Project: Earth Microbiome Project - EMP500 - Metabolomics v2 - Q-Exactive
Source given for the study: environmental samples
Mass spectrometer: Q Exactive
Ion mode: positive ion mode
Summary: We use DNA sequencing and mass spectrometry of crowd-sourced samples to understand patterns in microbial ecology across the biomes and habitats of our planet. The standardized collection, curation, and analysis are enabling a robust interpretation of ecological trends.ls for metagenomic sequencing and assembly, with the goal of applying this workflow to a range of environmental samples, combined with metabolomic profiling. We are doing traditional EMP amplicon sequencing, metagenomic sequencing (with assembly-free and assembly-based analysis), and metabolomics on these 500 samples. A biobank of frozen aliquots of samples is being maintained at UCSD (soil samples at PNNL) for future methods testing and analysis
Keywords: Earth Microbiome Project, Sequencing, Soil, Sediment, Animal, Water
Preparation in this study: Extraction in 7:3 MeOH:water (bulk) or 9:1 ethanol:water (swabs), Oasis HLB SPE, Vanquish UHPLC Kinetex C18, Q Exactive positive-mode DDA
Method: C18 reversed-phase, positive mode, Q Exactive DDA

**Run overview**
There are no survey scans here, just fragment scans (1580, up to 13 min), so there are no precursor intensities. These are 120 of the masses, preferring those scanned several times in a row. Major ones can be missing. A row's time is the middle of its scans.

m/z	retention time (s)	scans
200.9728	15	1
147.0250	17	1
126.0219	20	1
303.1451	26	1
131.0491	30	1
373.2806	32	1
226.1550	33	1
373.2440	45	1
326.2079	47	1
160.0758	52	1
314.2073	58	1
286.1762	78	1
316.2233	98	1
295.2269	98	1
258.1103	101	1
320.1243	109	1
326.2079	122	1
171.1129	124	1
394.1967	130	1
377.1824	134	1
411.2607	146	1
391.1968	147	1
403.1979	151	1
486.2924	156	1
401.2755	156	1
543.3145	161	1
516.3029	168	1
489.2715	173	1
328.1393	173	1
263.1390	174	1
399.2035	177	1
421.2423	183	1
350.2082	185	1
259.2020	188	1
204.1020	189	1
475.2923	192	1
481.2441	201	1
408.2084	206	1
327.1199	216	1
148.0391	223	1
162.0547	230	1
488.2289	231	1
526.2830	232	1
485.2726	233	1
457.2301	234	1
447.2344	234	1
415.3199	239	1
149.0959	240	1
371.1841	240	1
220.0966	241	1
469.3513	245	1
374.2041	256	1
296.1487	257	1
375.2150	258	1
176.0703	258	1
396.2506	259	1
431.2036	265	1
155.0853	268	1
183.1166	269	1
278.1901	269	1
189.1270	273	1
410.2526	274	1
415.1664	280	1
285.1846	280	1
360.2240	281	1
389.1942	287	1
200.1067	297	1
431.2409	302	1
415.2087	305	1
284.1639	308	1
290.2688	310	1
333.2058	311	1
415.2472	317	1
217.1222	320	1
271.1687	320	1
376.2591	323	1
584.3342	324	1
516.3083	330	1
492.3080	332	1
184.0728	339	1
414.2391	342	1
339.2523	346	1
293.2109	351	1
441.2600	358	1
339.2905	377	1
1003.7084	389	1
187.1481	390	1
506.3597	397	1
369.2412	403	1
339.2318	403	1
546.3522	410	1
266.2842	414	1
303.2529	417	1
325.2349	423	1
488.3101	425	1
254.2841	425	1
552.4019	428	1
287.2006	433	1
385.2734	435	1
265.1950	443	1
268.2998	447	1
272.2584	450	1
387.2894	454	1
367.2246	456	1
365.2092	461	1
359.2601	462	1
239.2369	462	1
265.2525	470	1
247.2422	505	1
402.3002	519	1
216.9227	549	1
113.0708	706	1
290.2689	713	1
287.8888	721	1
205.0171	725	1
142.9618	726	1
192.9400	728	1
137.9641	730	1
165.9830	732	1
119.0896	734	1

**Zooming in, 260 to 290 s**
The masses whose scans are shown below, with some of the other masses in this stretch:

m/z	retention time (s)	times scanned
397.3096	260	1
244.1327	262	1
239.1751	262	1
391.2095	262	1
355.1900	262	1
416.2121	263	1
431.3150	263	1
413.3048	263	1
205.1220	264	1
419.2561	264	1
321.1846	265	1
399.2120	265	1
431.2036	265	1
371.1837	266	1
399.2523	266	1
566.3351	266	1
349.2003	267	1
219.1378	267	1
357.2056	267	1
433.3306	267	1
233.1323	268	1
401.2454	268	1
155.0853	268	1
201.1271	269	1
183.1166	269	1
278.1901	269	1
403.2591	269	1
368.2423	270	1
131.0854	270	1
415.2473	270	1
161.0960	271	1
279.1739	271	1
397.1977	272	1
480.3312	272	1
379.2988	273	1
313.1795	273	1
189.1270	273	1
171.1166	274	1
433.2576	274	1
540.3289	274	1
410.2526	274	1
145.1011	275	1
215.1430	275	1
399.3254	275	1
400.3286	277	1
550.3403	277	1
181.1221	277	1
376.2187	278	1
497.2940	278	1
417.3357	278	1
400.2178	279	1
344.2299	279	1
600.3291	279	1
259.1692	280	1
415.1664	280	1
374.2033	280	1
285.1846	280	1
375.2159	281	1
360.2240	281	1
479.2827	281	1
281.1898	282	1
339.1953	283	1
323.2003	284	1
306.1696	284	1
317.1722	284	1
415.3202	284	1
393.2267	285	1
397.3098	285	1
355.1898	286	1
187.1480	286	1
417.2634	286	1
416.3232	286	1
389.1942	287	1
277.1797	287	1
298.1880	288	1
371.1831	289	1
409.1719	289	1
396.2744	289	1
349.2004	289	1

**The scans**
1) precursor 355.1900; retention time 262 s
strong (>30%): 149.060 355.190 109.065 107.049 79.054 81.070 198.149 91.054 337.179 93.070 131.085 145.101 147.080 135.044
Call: Composition C22H27O4+; not identified further.
Annotated peaks: m/z 79.054 C6H7+; m/z 81.070 C6H9+; m/z 91.054 C7H7+; m/z 93.070 C7H9+; m/z 107.049 C7H7O+; m/z 109.065 C7H9O+; m/z 131.085 C10H11+; m/z 135.044 C8H7O2+; m/z 145.101 C11H13+; m/z 147.080 C10H11O+; m/z 149.060 C9H9O2+; m/z 337.179 C22H25O3+ loss of H2O; m/z 355.190 precursor

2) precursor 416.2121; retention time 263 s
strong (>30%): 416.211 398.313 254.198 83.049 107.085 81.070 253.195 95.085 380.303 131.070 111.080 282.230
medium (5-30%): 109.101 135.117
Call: Fragments with one fitting formula: 135.117 C10H15+, 131.070 C6H11O3+, 111.080 C7H11O+, 109.101 C8H13+, 107.085 C8H11+, 95.085 C7H11+, 83.049 C5H7O+, 81.070 C6H9+. No confident formula. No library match.

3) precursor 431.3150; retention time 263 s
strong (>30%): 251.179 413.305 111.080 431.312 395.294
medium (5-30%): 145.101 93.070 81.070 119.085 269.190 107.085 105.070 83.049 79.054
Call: Composition C27H43O4+; not identified further.
Annotated peaks: m/z 79.054 C6H7+; m/z 81.070 C6H9+; m/z 83.049 C5H7O+; m/z 93.070 C7H9+; m/z 105.070 C8H9+; m/z 107.085 C8H11+; m/z 111.080 C7H11O+; m/z 119.085 C9H11+; m/z 145.101 C11H13+; m/z 269.190 C19H25O+ loss of C8H18O3; m/z 395.294 C27H39O2+ loss of 2 H2O; m/z 413.305 C27H41O3+ loss of H2O; m/z 431.312 precursor

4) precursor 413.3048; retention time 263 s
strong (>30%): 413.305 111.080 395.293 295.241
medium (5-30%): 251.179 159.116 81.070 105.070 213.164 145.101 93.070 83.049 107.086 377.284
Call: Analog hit: 9-acetyl-17-hydroxy-10,14-dimethyl-20-oxahexacyclo[11.9.0.0<2,10>.0<4,9>.0<14, 19>.0<19,21>]docosane | CC(=O)C12CCCCC1CC1C3CC4OC45CC(O)CCC5(C)C3CCC12C | [M+H-H2O]+ | delta +44.0262 | +C2H4O. Ion formula C27H41O3+. The link is tentative.
Annotated peaks: m/z 81.070 C6H9+; m/z 93.070 C7H9+; m/z 105.070 C8H9+; m/z 107.086 C8H11+; m/z 111.080 C7H11O+; m/z 145.101 C11H13+; m/z 159.116 C12H15+; m/z 213.164 C16H21+; m/z 377.284 C27H37O+ loss of 2 H2O; m/z 395.293 C27H39O2+ loss of H2O; m/z 413.305 precursor

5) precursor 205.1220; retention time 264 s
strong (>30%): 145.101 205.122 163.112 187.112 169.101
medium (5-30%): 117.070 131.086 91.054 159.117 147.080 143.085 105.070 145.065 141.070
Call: Composition C13H17O2+; not identified further.
Annotated peaks: m/z 91.054 C7H7+ loss of C6H10O2; m/z 105.070 C8H9+ loss of C5H8O2; m/z 117.070 C9H9+ loss of C4H8O2; m/z 131.086 C10H11+ loss of C3H6O2; m/z 141.070 C11H9+; m/z 143.085 C11H11+ loss of C2H6O2; m/z 145.065 C10H9O+ loss of C3H8O; m/z 145.101 C11H13+ loss of C2H4O2; m/z 147.080 C10H11O+ loss of C3H6O; m/z 159.117 C12H15+ loss of CH2O2; m/z 163.112 C11H15O+ loss of C2H2O; m/z 169.101 C13H13+ loss of 2 H2O; m/z 187.112 C13H15O+ loss of H2O; m/z 205.122 precursor

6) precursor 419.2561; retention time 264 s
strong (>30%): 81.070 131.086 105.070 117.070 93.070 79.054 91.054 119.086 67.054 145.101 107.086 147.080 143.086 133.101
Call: Fragments with one fitting formula: 145.101 C11H13+, 143.086 C11H11+, 133.101 C10H13+, 131.086 C10H11+, 119.086 C9H11+, 117.070 C9H9+, 107.086 C8H11+, 105.070 C8H9+, 93.070 C7H9+, 91.054 C7H7+, 81.070 C6H9+, 79.054 C6H7+, 67.054 C5H7+. Commonly read as 91.054 (benzyl or tropylium), though other structures fit. No confident formula. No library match.

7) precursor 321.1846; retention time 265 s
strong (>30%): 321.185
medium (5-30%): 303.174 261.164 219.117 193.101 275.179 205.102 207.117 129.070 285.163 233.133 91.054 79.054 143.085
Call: Composition C22H25O2+; not identified further.
Annotated peaks: m/z 79.054 C6H7+; m/z 91.054 C7H7+; m/z 129.070 C10H9+ loss of C12H16O2; m/z 143.085 C11H11+ loss of C11H14O2; m/z 193.101 C15H13+ loss of C7H12O2; m/z 205.102 C16H13+ loss of C6H12O2; m/z 207.117 C16H15+ loss of C6H10O2; m/z 219.117 C17H15+ loss of C5H10O2; m/z 233.133 C18H17+ loss of C4H8O2; m/z 261.164 C20H21+ loss of C2H4O2; m/z 275.179 C21H23+ loss of CH2O2; m/z 285.163 C22H21+ loss of 2 H2O; m/z 303.174 C22H23O+ loss of H2O; m/z 321.185 precursor

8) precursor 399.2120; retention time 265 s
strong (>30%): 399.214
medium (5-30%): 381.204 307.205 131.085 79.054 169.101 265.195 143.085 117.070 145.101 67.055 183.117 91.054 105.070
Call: Likely formula C22H32O5 ([M+Na]+, ion C22H32NaO5+).
Annotated peaks: m/z 67.055 C5H7+; m/z 79.054 C6H7+; m/z 91.054 C7H7+; m/z 105.070 C8H9+; m/z 117.070 C9H9+; m/z 131.085 C10H11+; m/z 143.085 C11H11+; m/z 145.101 C11H13+; m/z 169.101 C13H13+; m/z 183.117 C14H15+; m/z 265.195 C20H25+; m/z 307.205 C22H27O+; m/z 381.204 C22H30NaO4+ loss of H2O; m/z 399.214 precursor
Candidates for C22H32O5 [M+Na]+, with the chance of each: 17-hydroxy-E4-neuroprostane, CCC=CCC(O)C=CC1C(O)CC(=O)C1CC=CCC=CCCC(=O)O: 14%; 13-epi-13-D4t-NeuroP, CCC1C(=O)CC(O)C1C=CC(O)CC=CCC=CCC=CCCC(=O)O: 5%; CCC=CCC=CCC1C(=O)CC(O)C1C=CC(O)CC=CCCC(=O)O: 4%; CCC=CCC1C(=O)CC(O)C1C=CC(O)CC=CCC=CCCC(=O)O: 3%; other: 74%

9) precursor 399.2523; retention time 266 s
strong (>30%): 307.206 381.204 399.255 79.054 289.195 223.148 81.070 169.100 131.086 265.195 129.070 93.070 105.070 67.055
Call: Best ion formula, uncertain: C25H35O4+.
Annotated peaks: m/z 67.055 C5H7+; m/z 79.054 C6H7+; m/z 81.070 C6H9+; m/z 93.070 C7H9+; m/z 105.070 C8H9+; m/z 129.070 C10H9+; m/z 131.086 C10H11+; m/z 169.100 C13H13+; m/z 223.148 C17H19+ loss of C8H16O4; m/z 265.195 C20H25+ loss of C5H10O4; m/z 289.195 C22H25+; m/z 307.206 C22H27O+ loss of C3H8O3; m/z 399.255 precursor

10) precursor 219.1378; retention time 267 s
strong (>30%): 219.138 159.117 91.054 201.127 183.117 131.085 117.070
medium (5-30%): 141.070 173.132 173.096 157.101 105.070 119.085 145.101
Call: Composition C14H19O2+; not identified further.
Annotated peaks: m/z 91.054 C7H7+ loss of C7H12O2; m/z 105.070 C8H9+ loss of C6H10O2; m/z 117.070 C9H9+ loss of C5H10O2; m/z 119.085 C9H11+ loss of C5H8O2; m/z 131.085 C10H11+ loss of C4H8O2; m/z 141.070 C11H9+; m/z 145.101 C11H13+ loss of C3H6O2; m/z 157.101 C12H13+ loss of C2H6O2; m/z 159.117 C12H15+ loss of C2H4O2; m/z 173.096 C12H13O+ loss of C2H6O; m/z 173.132 C13H17+ loss of CH2O2; m/z 183.117 C14H15+ loss of 2 H2O; m/z 201.127 C14H17O+ loss of H2O; m/z 219.138 precursor

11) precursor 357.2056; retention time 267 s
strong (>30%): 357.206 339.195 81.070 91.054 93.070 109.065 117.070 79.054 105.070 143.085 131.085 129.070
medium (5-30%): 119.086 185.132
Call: Composition C22H29O4+; not identified further.
Annotated peaks: m/z 79.054 C6H7+; m/z 81.070 C6H9+; m/z 91.054 C7H7+; m/z 93.070 C7H9+; m/z 105.070 C8H9+; m/z 109.065 C7H9O+; m/z 117.070 C9H9+; m/z 119.086 C9H11+; m/z 129.070 C10H9+; m/z 131.085 C10H11+; m/z 143.085 C11H11+; m/z 185.132 C14H17+ loss of C8H12O4; m/z 339.195 C22H27O3+ loss of H2O; m/z 357.206 precursor

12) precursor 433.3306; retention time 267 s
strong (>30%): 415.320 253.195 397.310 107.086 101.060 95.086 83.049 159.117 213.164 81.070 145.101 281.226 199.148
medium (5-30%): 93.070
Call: Composition C27H45O4+; not identified further. Class: Steroids and steroid derivatives.
Annotated peaks: m/z 81.070 C6H9+; m/z 83.049 C5H7O+; m/z 93.070 C7H9+; m/z 95.086 C7H11+; m/z 101.060 C5H9O2+; m/z 107.086 C8H11+; m/z 145.101 C11H13+; m/z 159.117 C12H15+; m/z 199.148 C15H19+; m/z 213.164 C16H21+; m/z 397.310 C27H41O2+ loss of 2 H2O; m/z 415.320 C27H43O3+ loss of H2O

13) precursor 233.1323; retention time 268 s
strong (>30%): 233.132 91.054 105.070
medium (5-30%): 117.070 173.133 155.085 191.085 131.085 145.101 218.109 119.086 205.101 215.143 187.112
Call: Composition C18H17+; not identified further.
Annotated peaks: m/z 91.054 C7H7+ loss of C11H10; m/z 105.070 C8H9+ loss of C10H8; m/z 117.070 C9H9+ loss of C9H8; m/z 119.086 C9H11+ loss of C9H6; m/z 131.085 C10H11+ loss of C8H6; m/z 145.101 C11H13+ loss of C7H4; m/z 155.085 C12H11+ loss of C6H6; m/z 191.085 C15H11+ loss of C3H6; m/z 205.101 C16H13+ loss of C2H4; m/z 218.109 C17H14+•; m/z 233.132 precursor

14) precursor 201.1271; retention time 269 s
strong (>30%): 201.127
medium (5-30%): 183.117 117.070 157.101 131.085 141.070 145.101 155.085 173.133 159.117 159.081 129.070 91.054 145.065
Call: Composition C14H17O+; not identified further.
Annotated peaks: m/z 91.054 C7H7+ loss of C7H10O; m/z 117.070 C9H9+ loss of C5H8O; m/z 129.070 C10H9+ loss of C4H8O; m/z 131.085 C10H11+ loss of C4H6O; m/z 141.070 C11H9+ loss of C3H8O; m/z 145.065 C10H9O+ loss of C4H8; m/z 145.101 C11H13+ loss of C3H4O; m/z 155.085 C12H11+ loss of C2H6O; m/z 157.101 C12H13+ loss of C2H4O; m/z 159.081 C11H11O+ loss of C3H6; m/z 159.117 C12H15+ loss of C2H2O; m/z 173.133 C13H17+ loss of CO; m/z 183.117 C14H15+ loss of H2O; m/z 201.127 precursor

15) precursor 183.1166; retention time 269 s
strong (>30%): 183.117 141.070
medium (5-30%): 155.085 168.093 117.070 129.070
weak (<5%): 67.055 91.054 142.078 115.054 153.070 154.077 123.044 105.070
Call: Composition C14H15+; not identified further.
Annotated peaks: m/z 67.055 C5H7+ loss of C9H8; m/z 91.054 C7H7+ loss of C7H8; m/z 117.070 C9H9+ loss of C5H6; m/z 129.070 C10H9+ loss of C4H6; m/z 141.070 C11H9+ loss of C3H6; m/z 155.085 C12H11+ loss of C2H4; m/z 168.093 C13H12+•; m/z 183.117 precursor

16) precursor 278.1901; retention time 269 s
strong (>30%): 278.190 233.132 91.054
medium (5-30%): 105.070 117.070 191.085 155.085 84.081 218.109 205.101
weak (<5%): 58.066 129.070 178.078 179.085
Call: Putatively Amitriptyline (C20H23N, [M+H]+): CN(C)CCC=C1c2ccccc2CCc2ccccc21. Belongs to Benzenoids > Dibenzocycloheptenes.
Annotated peaks: m/z 58.066 C3H8N+ dimethyliminium; m/z 84.081 C5H10N+ loss of C15H14; m/z 91.054 C7H7+ benzyl/tropylium; m/z 105.070 C8H9+ loss of C12H15N; m/z 117.070 C9H9+ loss of C11H15N; m/z 129.070 C10H9+ loss of C10H15N; m/z 155.085 C12H11+ loss of C8H13N; m/z 179.085 C14H11+ loss of C6H13N; m/z 191.085 C15H11+ loss of C5H13N; m/z 205.101 C16H13+ from *C=C1c2ccccc2CCc2ccccc21; m/z 218.109 C17H14+•; m/z 233.132 C18H17+ loss of C2H7N; m/z 278.190 precursor

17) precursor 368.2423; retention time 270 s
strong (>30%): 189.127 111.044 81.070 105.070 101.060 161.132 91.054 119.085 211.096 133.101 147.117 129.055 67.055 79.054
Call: Best ion formula, uncertain: C20H34NO5+.
Annotated peaks: m/z 67.055 C5H7+; m/z 79.054 C6H7+; m/z 81.070 C6H9+; m/z 91.054 C7H7+; m/z 101.060 C5H9O2+; m/z 105.070 C8H9+; m/z 111.044 C6H7O2+; m/z 119.085 C9H11+; m/z 129.055 C6H9O3+; m/z 133.101 C10H13+; m/z 147.117 C11H15+; m/z 161.132 C12H17+; m/z 189.127 C13H17O+ loss of C7H17NO4; m/z 211.096 C11H15O4+ loss of C9H19NO

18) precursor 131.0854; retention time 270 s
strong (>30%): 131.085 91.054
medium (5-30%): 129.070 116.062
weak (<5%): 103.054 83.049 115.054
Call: Composition C10H11+; not identified further. Class: Benzene and substituted derivatives.
Annotated peaks: m/z 91.054 C7H7+ loss of C3H4; m/z 103.054 C8H7+ loss of C2H4; m/z 116.062 C9H8+•; m/z 131.085 precursor

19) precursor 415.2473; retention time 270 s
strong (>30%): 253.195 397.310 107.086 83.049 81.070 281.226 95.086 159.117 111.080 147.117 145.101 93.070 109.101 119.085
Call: Precursor loses C6H10O5 to 253.195. Fragments with one fitting formula: 159.117 C12H15+, 147.117 C11H15+, 145.101 C11H13+, 119.085 C9H11+, 111.080 C7H11O+, 109.101 C8H13+, 107.086 C8H11+, 95.086 C7H11+, 93.070 C7H9+, 83.049 C5H7O+, 81.070 C6H9+. No confident formula. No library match.

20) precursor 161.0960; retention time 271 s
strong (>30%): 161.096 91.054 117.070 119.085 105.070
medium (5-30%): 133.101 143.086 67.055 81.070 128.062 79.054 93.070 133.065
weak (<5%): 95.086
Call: Composition C11H13O+; not identified further.
Annotated peaks: m/z 67.055 C5H7+ loss of C6H6O; m/z 79.054 C6H7+ loss of C5H6O; m/z 81.070 C6H9+ loss of C5H4O; m/z 91.054 C7H7+ loss of C4H6O; m/z 93.070 C7H9+ loss of C4H4O; m/z 95.086 C7H11+ loss of C4H2O; m/z 105.070 C8H9+ loss of C3H4O; m/z 117.070 C9H9+ loss of C2H4O; m/z 119.085 C9H11+ loss of C2H2O; m/z 133.065 C9H9O+ loss of C2H4; m/z 133.101 C10H13+ loss of CO; m/z 143.086 C11H11+ loss of H2O; m/z 161.096 precursor

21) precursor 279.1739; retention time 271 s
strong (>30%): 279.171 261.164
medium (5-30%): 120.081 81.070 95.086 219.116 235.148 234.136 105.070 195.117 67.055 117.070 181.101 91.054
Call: Precursor loses H2O to 261.164. Fragments with one fitting formula: 117.070 C9H9+, 105.070 C8H9+, 95.086 C7H11+, 91.054 C7H7+, 81.070 C6H9+, 67.055 C5H7+. Commonly read as 91.054 (benzyl or tropylium), though other structures fit. Tentative formulas, best first: C12H27N2O3S+ 0.13. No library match.

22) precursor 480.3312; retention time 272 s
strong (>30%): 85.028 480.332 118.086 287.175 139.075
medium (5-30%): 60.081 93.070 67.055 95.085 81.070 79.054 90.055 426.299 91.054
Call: [M+H]+ of CAR 20:4;O2, C27H45NO6 (rule-based lipid annotation).
Annotated peaks: m/z 60.081 C3H10N+; m/z 67.055 C5H7+; m/z 79.054 C6H7+; m/z 81.070 C6H9+; m/z 85.028 C4H5O2+; m/z 90.055 C3H8NO2+; m/z 91.054 C7H7+; m/z 93.070 C7H9+; m/z 95.085 C7H11+; m/z 118.086 C5H12NO2+; m/z 139.075 C8H11O2+; m/z 426.299 C27H40NO3+ loss of 3 H2O; m/z 480.332 precursor

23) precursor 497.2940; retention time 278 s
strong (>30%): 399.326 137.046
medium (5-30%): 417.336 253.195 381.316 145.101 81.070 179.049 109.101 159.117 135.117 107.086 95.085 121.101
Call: [M+H-2H2O]+ of C27H48O8S: 5b-Cyprinol sulfate, CC(CCCC(CO)COS(=O)(=O)O)C1CCC2C3C(O)CC4CC(O)CCC4(C)C3CC(O)C12C, or an isomer much like it. Class: Steroids and steroid derivatives.
Annotated peaks: m/z 81.070 C6H9+; m/z 95.085 C7H11+; m/z 107.086 C8H11+; m/z 109.101 C8H13+; m/z 121.101 C9H13+; m/z 135.117 C10H15+; m/z 145.101 C11H13+; m/z 159.117 C12H15+; m/z 179.049 C13H7O+; m/z 253.195 C19H25+; m/z 399.326 C27H43O2+ loss of H2O4S; m/z 417.336 C27H45O3+ loss of SO3
Candidates for C27H48O8S [M+H-2H2O]+, with the chance of each: CC(CCCC(C)(O)COS(=O)(=O)O)C1CCC2C3C(O)CC4CC(O)CCC4(C)C3CC(O)C12C: 7%; 5b-Cyprinol sulfate, CC(CCCC(CO)COS(=O)(=O)O)C1CCC2C3C(O)CC4CC(O)CCC4(C)C3CC(O)C12C: 7%; other: 86%

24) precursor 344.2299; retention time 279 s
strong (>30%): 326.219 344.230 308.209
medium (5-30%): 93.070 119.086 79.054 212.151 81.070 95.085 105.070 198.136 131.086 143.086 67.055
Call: Composition C22H31O3+; not identified further. What was isolated is the M+1 isotope of that ion.

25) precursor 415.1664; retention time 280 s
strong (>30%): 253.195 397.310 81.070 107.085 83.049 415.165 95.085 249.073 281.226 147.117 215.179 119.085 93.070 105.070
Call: Fragments with one fitting formula: 147.117 C11H15+, 119.085 C9H11+, 107.085 C8H11+, 105.070 C8H9+, 95.085 C7H11+, 93.070 C7H9+, 83.049 C5H7O+, 81.070 C6H9+. No confident formula. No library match.

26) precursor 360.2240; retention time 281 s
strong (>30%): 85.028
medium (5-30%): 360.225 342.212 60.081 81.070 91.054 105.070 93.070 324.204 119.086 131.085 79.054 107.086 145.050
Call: Formula C15H29N5O5 ([M+H]+), rings plus double bonds: 4. No structure assigned.
Annotated peaks: m/z 60.081 C3H10N+; m/z 79.054 C6H7+; m/z 81.070 C6H9+; m/z 85.028 C4H5O2+; m/z 91.054 C7H7+; m/z 93.070 C7H9+; m/z 105.070 C8H9+; m/z 107.086 C8H11+; m/z 119.086 C9H11+; m/z 131.085 C10H11+; m/z 145.050 C6H9O4+; m/z 324.204 C15H26N5O3+ loss of 2 H2O; m/z 360.225 precursor

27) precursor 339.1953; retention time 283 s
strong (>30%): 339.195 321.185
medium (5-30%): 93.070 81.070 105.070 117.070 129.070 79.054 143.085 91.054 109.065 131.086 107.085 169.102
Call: Composition C22H27O3+; not identified further.
Annotated peaks: m/z 79.054 C6H7+; m/z 81.070 C6H9+; m/z 91.054 C7H7+; m/z 93.070 C7H9+; m/z 105.070 C8H9+; m/z 107.085 C8H11+; m/z 109.065 C7H9O+; m/z 117.070 C9H9+; m/z 129.070 C10H9+; m/z 131.086 C10H11+; m/z 143.085 C11H11+ loss of C11H16O3; m/z 169.102 C13H13+ loss of C9H14O3; m/z 321.185 C22H25O2+ loss of H2O; m/z 339.195 precursor

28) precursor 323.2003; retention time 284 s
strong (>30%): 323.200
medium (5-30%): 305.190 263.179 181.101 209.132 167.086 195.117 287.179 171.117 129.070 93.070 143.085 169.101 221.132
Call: Composition C22H27O2+; not identified further.
Annotated peaks: m/z 93.070 C7H9+; m/z 129.070 C10H9+ loss of C12H18O2; m/z 143.085 C11H11+ loss of C11H16O2; m/z 167.086 C13H11+ loss of C9H16O2; m/z 169.101 C13H13+ loss of C9H14O2; m/z 171.117 C13H15+ loss of C9H12O2; m/z 181.101 C14H13+ loss of C8H14O2; m/z 195.117 C15H15+ loss of C7H12O2; m/z 209.132 C16H17+ loss of C6H10O2; m/z 221.132 C17H17+ loss of C5H10O2; m/z 263.179 C20H23+ loss of C2H4O2; m/z 287.179 C22H23+ loss of 2 H2O; m/z 305.190 C22H25O+ loss of H2O; m/z 323.200 precursor

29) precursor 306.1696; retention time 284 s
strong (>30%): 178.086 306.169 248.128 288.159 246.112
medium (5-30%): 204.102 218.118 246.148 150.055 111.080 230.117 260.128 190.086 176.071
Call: Likely formula C17H23NO4 ([M+H]+, ion C17H24NO4+).
Annotated peaks: m/z 111.080 C7H11O+ loss of C10H13NO3; m/z 150.055 C8H8NO2+ loss of C9H16O2; m/z 176.071 C10H10NO2+ loss of C7H14O2; m/z 178.086 C10H12NO2+ loss of C7H12O2; m/z 190.086 C11H12NO2+ loss of C6H12O2; m/z 204.102 C12H14NO2+ loss of C5H10O2; m/z 218.118 C13H16NO2+ loss of C4H8O2; m/z 230.117 C14H16NO2+ loss of C3H8O2; m/z 246.112 C14H16NO3+ loss of C3H8O; m/z 246.148 C15H20NO2+ loss of C2H4O2; m/z 248.128 C14H18NO3+ loss of C3H6O; m/z 260.128 C15H18NO3+ loss of C2H6O; m/z 288.159 C17H22NO3+ loss of H2O; m/z 306.169 precursor

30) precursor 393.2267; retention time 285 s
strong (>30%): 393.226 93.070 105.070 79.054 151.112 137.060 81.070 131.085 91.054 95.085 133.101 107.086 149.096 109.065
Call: Likely formula C22H32O6 ([M+H]+, ion C22H33O6+).
Annotated peaks: m/z 79.054 C6H7+; m/z 81.070 C6H9+; m/z 91.054 C7H7+; m/z 93.070 C7H9+; m/z 95.085 C7H11+; m/z 105.070 C8H9+; m/z 107.086 C8H11+; m/z 109.065 C7H9O+; m/z 131.085 C10H11+; m/z 133.101 C10H13+; m/z 137.060 C8H9O2+; m/z 149.096 C10H13O+; m/z 151.112 C10H15O+; m/z 393.226 precursor

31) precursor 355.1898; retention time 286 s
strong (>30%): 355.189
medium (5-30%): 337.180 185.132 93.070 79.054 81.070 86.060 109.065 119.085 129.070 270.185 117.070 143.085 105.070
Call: Composition C22H27O4+; not identified further.
Annotated peaks: m/z 79.054 C6H7+; m/z 81.070 C6H9+; m/z 93.070 C7H9+; m/z 105.070 C8H9+; m/z 109.065 C7H9O+; m/z 117.070 C9H9+; m/z 119.085 C9H11+; m/z 129.070 C10H9+; m/z 143.085 C11H11+; m/z 185.132 C14H17+ loss of C8H10O4; m/z 337.180 C22H25O3+ loss of H2O; m/z 355.189 precursor

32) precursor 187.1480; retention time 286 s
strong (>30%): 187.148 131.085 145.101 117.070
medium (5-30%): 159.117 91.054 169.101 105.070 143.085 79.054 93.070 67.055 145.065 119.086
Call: Composition C14H19+; not identified further.
Annotated peaks: m/z 67.055 C5H7+ loss of C9H12; m/z 79.054 C6H7+ loss of C8H12; m/z 91.054 C7H7+ loss of C7H12; m/z 93.070 C7H9+ loss of C7H10; m/z 105.070 C8H9+ loss of C6H10; m/z 117.070 C9H9+ loss of C5H10; m/z 119.086 C9H11+ loss of C5H8; m/z 131.085 C10H11+ loss of C4H8; m/z 143.085 C11H11+ loss of C3H8; m/z 145.101 C11H13+ loss of C3H6; m/z 159.117 C12H15+ loss of C2H4; m/z 187.148 precursor

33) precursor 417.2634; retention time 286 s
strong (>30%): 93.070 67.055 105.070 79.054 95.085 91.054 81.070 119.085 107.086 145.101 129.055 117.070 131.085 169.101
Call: Composition C25H37O5+; not identified further.
Annotated peaks: m/z 67.055 C5H7+; m/z 79.054 C6H7+; m/z 81.070 C6H9+; m/z 91.054 C7H7+; m/z 93.070 C7H9+; m/z 95.085 C7H11+; m/z 105.070 C8H9+; m/z 107.086 C8H11+; m/z 117.070 C9H9+; m/z 119.085 C9H11+; m/z 129.055 C6H9O3+; m/z 131.085 C10H11+; m/z 145.101 C11H13+; m/z 169.101 C13H13+

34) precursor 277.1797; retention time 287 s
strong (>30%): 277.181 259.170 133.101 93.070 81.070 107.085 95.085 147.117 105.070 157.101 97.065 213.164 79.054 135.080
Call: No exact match. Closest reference: FA 18:2;O3 ([M+H-2H2O]+ 293.2111), shifted by -16.0313 (-CH4). That gives C17H25O3+. Treat the relationship as a lead only.
Annotated peaks: m/z 79.054 C6H7+ loss of C11H18O3; m/z 81.070 C6H9+ loss of C11H16O3; m/z 93.070 C7H9+ loss of C10H16O3; m/z 95.085 C7H11+ loss of C10H14O3; m/z 97.065 C6H9O+ loss of C11H16O2; m/z 105.070 C8H9+ loss of C9H16O3; m/z 107.085 C8H11+ loss of C9H14O3; m/z 133.101 C10H13+ loss of C7H12O3; m/z 135.080 C9H11O+ loss of C8H14O2; m/z 147.117 C11H15+ loss of C6H10O3; m/z 157.101 C12H13+ loss of C5H12O3; m/z 213.164 C16H21+ loss of CH2O2 + H2O; m/z 259.170 C17H23O2+ loss of H2O; m/z 277.181 precursor

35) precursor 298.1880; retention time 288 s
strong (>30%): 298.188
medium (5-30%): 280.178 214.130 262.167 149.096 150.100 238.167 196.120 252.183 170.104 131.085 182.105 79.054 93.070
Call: Best ion formula, uncertain: C20H25O2+. What was isolated is the M+1 isotope of that ion.

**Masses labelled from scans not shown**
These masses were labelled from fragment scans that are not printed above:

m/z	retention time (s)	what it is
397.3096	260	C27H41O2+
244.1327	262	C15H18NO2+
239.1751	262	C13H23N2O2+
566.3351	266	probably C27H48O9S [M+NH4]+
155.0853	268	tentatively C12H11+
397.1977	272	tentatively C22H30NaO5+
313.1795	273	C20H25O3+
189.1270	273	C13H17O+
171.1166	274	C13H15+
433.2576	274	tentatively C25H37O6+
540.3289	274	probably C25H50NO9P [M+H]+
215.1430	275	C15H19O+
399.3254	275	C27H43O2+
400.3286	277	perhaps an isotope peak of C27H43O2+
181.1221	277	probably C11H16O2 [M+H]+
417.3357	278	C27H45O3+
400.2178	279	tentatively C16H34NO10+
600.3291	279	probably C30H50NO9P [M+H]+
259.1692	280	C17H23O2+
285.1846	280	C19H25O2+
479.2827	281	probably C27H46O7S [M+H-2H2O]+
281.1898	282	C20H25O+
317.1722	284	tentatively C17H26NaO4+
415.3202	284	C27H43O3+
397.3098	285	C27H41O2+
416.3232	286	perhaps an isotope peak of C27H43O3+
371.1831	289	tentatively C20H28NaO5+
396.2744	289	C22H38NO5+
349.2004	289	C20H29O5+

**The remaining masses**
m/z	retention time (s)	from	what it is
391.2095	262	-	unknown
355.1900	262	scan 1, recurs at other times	C22H27O4+ (perhaps background, or a peak's tail)
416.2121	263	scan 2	unknown
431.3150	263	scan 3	C27H43O4+
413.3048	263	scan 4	C27H41O3+
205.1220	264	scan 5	C13H17O2+
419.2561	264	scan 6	unknown
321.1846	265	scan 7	C22H25O2+
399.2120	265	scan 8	probably C22H32O5 [M+Na]+
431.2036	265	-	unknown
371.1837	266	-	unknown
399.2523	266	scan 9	tentatively C25H35O4+
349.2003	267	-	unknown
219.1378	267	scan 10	C14H19O2+
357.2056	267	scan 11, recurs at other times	C22H29O4+ (perhaps background, or a peak's tail)
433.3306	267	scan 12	C27H45O4+
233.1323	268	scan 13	C18H17+
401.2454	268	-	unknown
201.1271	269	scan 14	C14H17O+
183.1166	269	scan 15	C14H15+
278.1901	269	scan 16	putatively Amitriptyline, C20H23N [M+H]+
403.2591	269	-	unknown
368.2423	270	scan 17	tentatively C20H34NO5+
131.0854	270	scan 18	C10H11+
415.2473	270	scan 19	unknown
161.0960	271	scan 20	C11H13O+
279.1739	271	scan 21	unknown
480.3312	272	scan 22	CAR 20:4;O2, C27H45NO6 [M+H]+
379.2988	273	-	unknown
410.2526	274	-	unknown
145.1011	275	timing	probably [M+H-2H2O]+ of the molecule that gives 181.1221 (C11H16O2)
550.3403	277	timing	probably [M+NH4]+ of the molecule that gives 497.2940 (5b-Cyprinol sulfate or an isomer)
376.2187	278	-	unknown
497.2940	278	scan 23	5b-Cyprinol sulfate or an isomer, C27H48O8S [M+H-2H2O]+
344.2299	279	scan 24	perhaps an isotope peak of C22H31O3+
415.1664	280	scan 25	unknown
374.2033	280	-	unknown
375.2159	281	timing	probably [M+H-H2O]+ of the molecule that gives 393.2267 (C22H32O6)
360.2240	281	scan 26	probably C15H29N5O5 [M+H]+
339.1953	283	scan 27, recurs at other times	C22H27O3+ (perhaps background, or a peak's tail)
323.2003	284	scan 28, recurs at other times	C22H27O2+ (perhaps background, or a peak's tail)
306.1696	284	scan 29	probably C17H23NO4 [M+H]+
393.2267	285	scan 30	probably C22H32O6 [M+H]+
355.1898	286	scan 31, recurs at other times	C22H27O4+ (perhaps background, or a peak's tail)
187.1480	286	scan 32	C14H19+
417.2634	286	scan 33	C25H37O5+
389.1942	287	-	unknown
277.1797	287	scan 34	C17H25O3+
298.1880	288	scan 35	perhaps an isotope peak of C20H25O2+
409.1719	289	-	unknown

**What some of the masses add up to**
- At 277 s, 2 masses probably come from one molecule, C11H16O2: 181.1221 [M+H]+ and 145.1011 [M+H-2H2O]+.
- At 278 s, 2 masses probably come from one molecule, 5b-Cyprinol sulfate or an isomer (C27H48O8S): 497.2940 [M+H-2H2O]+ and 550.3403 [M+NH4]+.
- At 285 s, 2 masses probably come from one molecule, C22H32O6: 393.2267 [M+H]+ and 375.2159 [M+H-H2O]+.